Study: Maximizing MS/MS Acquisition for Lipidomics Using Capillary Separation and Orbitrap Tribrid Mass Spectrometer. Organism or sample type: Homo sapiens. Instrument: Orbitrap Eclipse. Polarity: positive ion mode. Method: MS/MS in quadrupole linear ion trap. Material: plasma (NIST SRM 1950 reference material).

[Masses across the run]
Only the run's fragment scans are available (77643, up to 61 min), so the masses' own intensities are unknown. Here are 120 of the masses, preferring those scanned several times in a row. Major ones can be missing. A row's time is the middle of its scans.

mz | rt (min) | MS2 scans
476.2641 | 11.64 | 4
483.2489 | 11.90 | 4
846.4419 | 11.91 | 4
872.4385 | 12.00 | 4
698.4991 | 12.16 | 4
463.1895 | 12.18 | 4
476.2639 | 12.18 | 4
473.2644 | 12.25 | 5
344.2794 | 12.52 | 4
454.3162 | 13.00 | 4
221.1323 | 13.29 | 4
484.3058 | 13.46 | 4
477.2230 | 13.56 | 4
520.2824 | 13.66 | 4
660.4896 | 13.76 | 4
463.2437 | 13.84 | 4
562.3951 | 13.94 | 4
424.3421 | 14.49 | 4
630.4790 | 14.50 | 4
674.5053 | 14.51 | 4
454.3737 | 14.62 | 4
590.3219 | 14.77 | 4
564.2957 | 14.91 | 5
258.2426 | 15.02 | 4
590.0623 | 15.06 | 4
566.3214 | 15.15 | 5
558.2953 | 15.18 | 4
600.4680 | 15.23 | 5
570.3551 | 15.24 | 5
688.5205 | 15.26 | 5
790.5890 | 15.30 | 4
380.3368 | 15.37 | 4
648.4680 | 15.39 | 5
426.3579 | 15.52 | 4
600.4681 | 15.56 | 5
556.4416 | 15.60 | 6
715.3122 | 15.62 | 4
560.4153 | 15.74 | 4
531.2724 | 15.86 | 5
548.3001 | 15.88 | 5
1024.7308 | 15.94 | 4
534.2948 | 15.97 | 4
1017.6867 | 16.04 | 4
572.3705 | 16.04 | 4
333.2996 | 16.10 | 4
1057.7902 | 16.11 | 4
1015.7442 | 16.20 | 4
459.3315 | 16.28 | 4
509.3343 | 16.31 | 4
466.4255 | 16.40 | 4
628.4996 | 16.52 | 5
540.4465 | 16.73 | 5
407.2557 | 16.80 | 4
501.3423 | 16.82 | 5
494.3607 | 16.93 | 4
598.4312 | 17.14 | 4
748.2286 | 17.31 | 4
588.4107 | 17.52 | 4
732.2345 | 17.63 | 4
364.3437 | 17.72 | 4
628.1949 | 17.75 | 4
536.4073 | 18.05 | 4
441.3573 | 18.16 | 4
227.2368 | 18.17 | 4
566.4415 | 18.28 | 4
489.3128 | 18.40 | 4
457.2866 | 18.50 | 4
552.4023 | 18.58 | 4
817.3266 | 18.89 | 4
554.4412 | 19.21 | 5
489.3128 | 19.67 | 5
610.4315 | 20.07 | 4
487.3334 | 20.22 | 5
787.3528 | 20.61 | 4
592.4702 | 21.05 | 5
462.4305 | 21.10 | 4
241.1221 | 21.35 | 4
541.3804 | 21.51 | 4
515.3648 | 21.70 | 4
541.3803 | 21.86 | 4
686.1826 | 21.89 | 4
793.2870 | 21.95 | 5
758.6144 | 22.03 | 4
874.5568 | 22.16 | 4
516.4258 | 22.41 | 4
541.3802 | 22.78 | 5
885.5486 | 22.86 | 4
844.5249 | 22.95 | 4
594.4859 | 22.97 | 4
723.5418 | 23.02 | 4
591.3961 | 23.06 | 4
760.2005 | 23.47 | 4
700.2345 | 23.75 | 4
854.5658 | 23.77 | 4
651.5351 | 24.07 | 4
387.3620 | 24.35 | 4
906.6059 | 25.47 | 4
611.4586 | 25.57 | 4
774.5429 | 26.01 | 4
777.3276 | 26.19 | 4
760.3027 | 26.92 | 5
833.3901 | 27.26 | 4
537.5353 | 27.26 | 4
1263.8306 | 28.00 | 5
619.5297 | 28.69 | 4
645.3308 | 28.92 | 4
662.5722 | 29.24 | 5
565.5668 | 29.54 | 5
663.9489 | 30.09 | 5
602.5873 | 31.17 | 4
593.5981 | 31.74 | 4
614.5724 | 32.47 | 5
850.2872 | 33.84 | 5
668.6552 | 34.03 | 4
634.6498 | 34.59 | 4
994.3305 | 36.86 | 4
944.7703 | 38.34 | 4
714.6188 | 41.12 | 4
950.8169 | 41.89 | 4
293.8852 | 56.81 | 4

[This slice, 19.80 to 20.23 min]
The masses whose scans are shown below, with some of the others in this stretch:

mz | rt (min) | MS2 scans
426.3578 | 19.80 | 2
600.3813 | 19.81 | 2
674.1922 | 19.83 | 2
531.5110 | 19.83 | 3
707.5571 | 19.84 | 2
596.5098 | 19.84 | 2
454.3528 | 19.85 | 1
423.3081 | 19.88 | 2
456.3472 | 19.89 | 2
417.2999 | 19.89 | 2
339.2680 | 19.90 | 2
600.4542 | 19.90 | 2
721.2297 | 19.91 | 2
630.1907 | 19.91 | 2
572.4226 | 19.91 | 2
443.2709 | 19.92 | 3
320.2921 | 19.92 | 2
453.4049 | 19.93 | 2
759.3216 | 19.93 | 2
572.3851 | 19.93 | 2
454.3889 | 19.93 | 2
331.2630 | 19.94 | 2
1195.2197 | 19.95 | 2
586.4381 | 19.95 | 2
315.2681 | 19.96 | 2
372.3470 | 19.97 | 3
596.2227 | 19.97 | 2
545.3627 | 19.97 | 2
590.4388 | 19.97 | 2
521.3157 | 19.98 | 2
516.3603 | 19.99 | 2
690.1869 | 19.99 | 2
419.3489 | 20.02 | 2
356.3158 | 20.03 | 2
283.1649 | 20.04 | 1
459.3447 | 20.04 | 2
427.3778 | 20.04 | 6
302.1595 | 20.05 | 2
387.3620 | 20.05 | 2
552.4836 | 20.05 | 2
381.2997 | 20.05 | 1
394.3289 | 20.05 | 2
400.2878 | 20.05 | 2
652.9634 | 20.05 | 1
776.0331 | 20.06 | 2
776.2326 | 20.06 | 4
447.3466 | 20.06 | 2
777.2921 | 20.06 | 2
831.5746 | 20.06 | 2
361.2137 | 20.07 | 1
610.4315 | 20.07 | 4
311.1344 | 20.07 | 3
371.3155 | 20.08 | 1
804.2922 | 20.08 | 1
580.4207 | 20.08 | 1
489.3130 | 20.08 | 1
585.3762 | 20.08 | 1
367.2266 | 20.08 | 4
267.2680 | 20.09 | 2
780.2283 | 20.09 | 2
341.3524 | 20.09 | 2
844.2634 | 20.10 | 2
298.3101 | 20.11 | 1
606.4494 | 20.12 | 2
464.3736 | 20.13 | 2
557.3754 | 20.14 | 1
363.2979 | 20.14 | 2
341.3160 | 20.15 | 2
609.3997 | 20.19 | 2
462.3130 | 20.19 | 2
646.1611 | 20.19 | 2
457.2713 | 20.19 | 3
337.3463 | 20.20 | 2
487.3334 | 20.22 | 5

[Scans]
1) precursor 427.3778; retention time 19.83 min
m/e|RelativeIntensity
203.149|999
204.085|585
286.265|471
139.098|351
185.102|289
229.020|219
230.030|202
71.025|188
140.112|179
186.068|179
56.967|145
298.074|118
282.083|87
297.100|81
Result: The ion is C26H51O4+. A better scan would help confirm this. Much of the strong signal is not assigned to this ion.

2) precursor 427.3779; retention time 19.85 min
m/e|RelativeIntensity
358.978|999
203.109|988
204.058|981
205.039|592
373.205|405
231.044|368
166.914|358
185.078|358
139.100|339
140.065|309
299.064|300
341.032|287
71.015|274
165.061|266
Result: The ion is C26H51O4+. A better scan would help confirm this. Much of the strong signal is not assigned to this ion.

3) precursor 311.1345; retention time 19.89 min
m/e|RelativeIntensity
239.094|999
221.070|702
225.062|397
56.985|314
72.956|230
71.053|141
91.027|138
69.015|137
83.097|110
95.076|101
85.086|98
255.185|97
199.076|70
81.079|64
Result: Reads as siloxane background ion. A better scan would help confirm this. Confidence 0.93.

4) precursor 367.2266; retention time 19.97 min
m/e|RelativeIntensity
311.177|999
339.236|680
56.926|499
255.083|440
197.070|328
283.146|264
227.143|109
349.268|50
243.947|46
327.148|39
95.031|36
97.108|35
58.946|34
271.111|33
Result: Ion formula probably C24H31O3+.

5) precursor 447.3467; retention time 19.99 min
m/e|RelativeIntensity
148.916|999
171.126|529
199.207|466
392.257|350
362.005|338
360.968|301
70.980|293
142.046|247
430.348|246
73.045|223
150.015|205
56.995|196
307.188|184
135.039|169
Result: Ion formula probably C28H47O4+. Much of the strong signal is not assigned to this ion.

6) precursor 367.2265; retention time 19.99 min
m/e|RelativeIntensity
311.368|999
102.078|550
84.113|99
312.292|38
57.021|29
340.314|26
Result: The ion is C24H31O3+. A better scan would help confirm this. Much of the strong signal is not assigned to this ion.

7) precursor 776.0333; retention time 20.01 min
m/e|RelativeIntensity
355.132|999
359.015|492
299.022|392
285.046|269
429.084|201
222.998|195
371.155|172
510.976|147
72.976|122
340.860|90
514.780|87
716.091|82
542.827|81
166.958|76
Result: Reads as siloxane background ion. A better scan would help confirm this. Confidence 0.93.

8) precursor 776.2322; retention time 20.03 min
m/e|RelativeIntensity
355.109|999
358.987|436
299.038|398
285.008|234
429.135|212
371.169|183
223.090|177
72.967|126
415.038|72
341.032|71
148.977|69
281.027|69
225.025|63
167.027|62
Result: Reads as siloxane background ion. A better scan would help confirm this. Confidence 0.93.

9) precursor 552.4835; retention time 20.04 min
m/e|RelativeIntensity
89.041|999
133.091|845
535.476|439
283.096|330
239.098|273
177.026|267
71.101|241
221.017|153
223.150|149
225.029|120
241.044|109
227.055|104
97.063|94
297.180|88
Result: The ion is C30H66NO7+. A better scan would help confirm this. Much of the strong signal is not assigned to this ion.

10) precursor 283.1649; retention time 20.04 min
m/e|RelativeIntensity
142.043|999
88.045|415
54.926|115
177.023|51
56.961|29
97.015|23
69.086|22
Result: Ion formula probably C14H23N2O4+. A better scan would help confirm this. Much of the strong signal is not assigned to this ion.

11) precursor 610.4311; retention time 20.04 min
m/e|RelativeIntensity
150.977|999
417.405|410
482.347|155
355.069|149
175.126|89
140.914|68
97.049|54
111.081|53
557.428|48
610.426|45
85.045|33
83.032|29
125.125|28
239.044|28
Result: The ion is C34H60NO8+. A better scan would help confirm this. Much of the strong signal is not assigned to this ion.

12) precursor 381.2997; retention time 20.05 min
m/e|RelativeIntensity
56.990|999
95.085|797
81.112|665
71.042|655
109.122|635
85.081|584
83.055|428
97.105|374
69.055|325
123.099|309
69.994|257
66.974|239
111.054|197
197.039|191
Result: Ion formula probably C23H41O4+. Much of the strong signal is not assigned to this ion.

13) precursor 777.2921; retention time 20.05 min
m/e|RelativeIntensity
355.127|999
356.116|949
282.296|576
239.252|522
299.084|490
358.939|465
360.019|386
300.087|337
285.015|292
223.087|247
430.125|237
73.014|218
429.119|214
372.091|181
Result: Reads as siloxane background ion. A better scan would help confirm this. Confidence 0.93.

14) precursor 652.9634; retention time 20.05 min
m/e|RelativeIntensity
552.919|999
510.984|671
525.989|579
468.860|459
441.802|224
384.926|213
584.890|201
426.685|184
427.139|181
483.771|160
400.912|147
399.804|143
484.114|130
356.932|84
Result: Reads as inorganic or metal-containing ion. Confidence 0.65.

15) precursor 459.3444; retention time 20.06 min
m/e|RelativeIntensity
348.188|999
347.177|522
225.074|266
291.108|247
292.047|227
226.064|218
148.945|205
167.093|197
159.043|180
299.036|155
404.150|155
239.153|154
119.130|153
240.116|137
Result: Reads as siloxane background ion. A better scan would help confirm this. Confidence 0.93.

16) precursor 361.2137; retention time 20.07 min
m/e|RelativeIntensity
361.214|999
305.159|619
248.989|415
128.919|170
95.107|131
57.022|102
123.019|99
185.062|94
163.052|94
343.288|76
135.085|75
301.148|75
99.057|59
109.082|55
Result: Ion formula probably C23H30NaO2+. Another ion of the same compound would help confirm this. Much of the strong signal is not assigned to this ion.

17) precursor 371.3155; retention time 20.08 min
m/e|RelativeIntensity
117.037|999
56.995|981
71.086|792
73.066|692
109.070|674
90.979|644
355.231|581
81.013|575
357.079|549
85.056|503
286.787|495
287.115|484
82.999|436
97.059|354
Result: Ion formula probably C22H43O4+. Much of the strong signal is not assigned to this ion.

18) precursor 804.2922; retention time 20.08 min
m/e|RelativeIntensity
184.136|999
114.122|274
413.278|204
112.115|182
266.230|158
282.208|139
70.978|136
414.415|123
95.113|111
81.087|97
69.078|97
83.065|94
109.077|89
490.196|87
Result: Ion formula probably C35H50NO20+. A better scan would help confirm this. Much of the strong signal is not assigned to this ion.

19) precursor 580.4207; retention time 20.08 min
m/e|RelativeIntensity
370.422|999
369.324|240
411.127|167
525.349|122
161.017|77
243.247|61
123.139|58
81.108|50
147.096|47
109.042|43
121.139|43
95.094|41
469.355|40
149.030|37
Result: Ion formula probably C33H58NO7+. A better scan would help confirm this.

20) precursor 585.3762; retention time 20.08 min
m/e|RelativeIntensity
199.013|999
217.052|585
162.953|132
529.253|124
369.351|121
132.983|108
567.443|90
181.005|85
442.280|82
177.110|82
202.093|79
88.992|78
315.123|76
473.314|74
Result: Ion formula probably C33H54NaO7+. Another ion of the same compound would help confirm this.

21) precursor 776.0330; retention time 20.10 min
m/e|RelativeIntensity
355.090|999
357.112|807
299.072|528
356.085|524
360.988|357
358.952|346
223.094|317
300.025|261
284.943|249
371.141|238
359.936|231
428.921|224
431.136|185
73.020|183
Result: Reads as siloxane background ion. A better scan would help confirm this. Confidence 0.93.

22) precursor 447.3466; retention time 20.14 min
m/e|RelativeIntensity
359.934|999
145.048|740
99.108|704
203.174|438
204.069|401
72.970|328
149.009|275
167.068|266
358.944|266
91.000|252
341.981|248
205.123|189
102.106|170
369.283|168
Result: Ion formula probably C28H47O4+. Much of the strong signal is not assigned to this ion.

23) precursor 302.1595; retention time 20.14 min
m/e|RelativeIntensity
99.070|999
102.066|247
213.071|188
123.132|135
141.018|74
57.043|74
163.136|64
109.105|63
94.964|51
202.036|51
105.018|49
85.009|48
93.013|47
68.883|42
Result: Ion formula probably C14H24NO6+. A better scan would help confirm this. Much of the strong signal is not assigned to this ion.

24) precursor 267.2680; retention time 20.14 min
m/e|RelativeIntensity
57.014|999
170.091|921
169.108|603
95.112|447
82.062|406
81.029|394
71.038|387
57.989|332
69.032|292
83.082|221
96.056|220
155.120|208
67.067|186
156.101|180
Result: The ion is C18H35O+. A better scan would help confirm this. Much of the strong signal is not assigned to this ion.

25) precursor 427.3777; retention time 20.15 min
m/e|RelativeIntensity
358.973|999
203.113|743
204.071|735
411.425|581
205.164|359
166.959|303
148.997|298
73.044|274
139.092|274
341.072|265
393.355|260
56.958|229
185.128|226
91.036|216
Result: Ion formula probably C26H51O4+. A better scan would help confirm this. Much of the strong signal is not assigned to this ion.

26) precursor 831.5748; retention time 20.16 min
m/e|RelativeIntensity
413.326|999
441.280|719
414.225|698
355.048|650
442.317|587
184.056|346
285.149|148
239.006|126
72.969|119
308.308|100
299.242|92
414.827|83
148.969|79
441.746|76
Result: Ion formula probably C50H80NaO8+. Confidence 0.54.
Fragment ions: 413.326 C24H45O5+ | 414.225 C21H34O8+• | 441.280 C22H42NaO7+

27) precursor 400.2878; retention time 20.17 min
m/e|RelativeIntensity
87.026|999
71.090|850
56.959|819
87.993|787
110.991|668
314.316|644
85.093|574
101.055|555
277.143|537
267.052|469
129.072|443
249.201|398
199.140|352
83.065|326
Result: No annotation.

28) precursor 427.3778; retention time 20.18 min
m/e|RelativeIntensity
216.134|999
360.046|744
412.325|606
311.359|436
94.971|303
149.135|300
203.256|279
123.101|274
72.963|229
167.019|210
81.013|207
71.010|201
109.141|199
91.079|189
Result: Ion formula probably C26H51O4+. A better scan would help confirm this. Much of the strong signal is not assigned to this ion.

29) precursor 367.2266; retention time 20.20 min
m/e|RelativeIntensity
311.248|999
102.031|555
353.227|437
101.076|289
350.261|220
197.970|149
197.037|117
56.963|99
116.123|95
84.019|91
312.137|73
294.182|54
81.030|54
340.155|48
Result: The ion is C24H31O3+. A better scan would help confirm this. Much of the strong signal is not assigned to this ion.

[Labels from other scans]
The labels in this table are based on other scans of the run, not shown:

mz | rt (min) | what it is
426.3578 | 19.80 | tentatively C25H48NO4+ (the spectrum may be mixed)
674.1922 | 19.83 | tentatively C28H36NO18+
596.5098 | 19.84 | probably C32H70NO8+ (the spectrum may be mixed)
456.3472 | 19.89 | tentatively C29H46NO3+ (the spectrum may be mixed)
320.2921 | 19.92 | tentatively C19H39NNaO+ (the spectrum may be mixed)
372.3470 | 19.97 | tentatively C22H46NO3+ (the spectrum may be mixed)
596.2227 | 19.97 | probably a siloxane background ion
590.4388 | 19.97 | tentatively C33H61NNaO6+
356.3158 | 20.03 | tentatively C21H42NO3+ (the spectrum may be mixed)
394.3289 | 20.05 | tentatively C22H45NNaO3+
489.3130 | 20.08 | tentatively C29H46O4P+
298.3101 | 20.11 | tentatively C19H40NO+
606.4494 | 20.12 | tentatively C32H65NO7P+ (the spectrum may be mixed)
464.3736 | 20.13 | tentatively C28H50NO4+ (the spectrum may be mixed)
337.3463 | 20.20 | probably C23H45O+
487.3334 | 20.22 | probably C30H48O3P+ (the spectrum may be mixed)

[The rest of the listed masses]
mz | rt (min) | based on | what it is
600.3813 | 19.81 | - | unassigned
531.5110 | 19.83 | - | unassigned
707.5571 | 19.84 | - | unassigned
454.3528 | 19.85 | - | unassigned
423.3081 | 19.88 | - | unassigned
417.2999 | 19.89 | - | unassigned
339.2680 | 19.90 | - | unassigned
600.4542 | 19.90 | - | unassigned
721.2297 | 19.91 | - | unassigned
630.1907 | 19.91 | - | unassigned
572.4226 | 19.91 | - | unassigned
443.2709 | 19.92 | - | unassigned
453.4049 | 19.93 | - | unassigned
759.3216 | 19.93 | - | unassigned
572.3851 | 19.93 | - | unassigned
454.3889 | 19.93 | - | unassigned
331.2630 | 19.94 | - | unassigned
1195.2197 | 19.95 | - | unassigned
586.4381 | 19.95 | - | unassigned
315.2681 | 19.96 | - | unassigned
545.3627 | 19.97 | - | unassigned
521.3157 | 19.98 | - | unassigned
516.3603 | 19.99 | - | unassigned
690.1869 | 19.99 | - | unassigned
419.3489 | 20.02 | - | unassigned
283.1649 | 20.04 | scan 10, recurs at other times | tentatively C14H23N2O4+ (the spectrum may be mixed) (perhaps background, or a peak's tail)
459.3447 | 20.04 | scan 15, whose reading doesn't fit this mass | unassigned
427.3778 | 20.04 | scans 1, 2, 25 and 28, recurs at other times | probably C26H51O4+ (the spectrum may be mixed) (perhaps background, or a peak's tail)
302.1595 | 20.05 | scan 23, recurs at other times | tentatively C14H24NO6+ (the spectrum may be mixed) (perhaps background, or a peak's tail)
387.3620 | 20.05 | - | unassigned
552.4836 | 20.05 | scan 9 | probably C30H66NO7+ (the spectrum may be mixed)
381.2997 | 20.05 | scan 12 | tentatively C23H41O4+ (the spectrum may be mixed)
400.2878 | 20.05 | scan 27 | unassigned
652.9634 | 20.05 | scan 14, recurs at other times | probably an inorganic or metal-containing ion (perhaps background, or a peak's tail)
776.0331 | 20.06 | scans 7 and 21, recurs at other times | probably a siloxane background ion (perhaps background, or a peak's tail)
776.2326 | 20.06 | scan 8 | probably a siloxane background ion
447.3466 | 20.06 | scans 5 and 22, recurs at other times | tentatively C28H47O4+ (the spectrum may be mixed) (perhaps background, or a peak's tail)
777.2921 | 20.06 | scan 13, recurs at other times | probably a siloxane background ion (perhaps background, or a peak's tail)
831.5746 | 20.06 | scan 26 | tentatively C50H80NaO8+
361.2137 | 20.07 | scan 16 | tentatively C23H30NaO2+ (the spectrum may be mixed)
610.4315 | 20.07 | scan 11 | probably C34H60NO8+ (the spectrum may be mixed)
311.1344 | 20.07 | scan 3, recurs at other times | probably a siloxane background ion (perhaps background, or a peak's tail)
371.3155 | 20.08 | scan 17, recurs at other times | tentatively C22H43O4+ (the spectrum may be mixed) (perhaps background, or a peak's tail)
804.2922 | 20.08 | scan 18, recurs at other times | tentatively C35H50NO20+ (the spectrum may be mixed) (perhaps background, or a peak's tail)
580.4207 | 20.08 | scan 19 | tentatively C33H58NO7+
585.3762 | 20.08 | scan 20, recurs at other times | tentatively C33H54NaO7+ (perhaps background, or a peak's tail)
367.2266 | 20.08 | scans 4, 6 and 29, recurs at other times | tentatively C24H31O3+ (perhaps background, or a peak's tail)
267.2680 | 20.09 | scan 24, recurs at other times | probably C18H35O+ (the spectrum may be mixed) (perhaps background, or a peak's tail)
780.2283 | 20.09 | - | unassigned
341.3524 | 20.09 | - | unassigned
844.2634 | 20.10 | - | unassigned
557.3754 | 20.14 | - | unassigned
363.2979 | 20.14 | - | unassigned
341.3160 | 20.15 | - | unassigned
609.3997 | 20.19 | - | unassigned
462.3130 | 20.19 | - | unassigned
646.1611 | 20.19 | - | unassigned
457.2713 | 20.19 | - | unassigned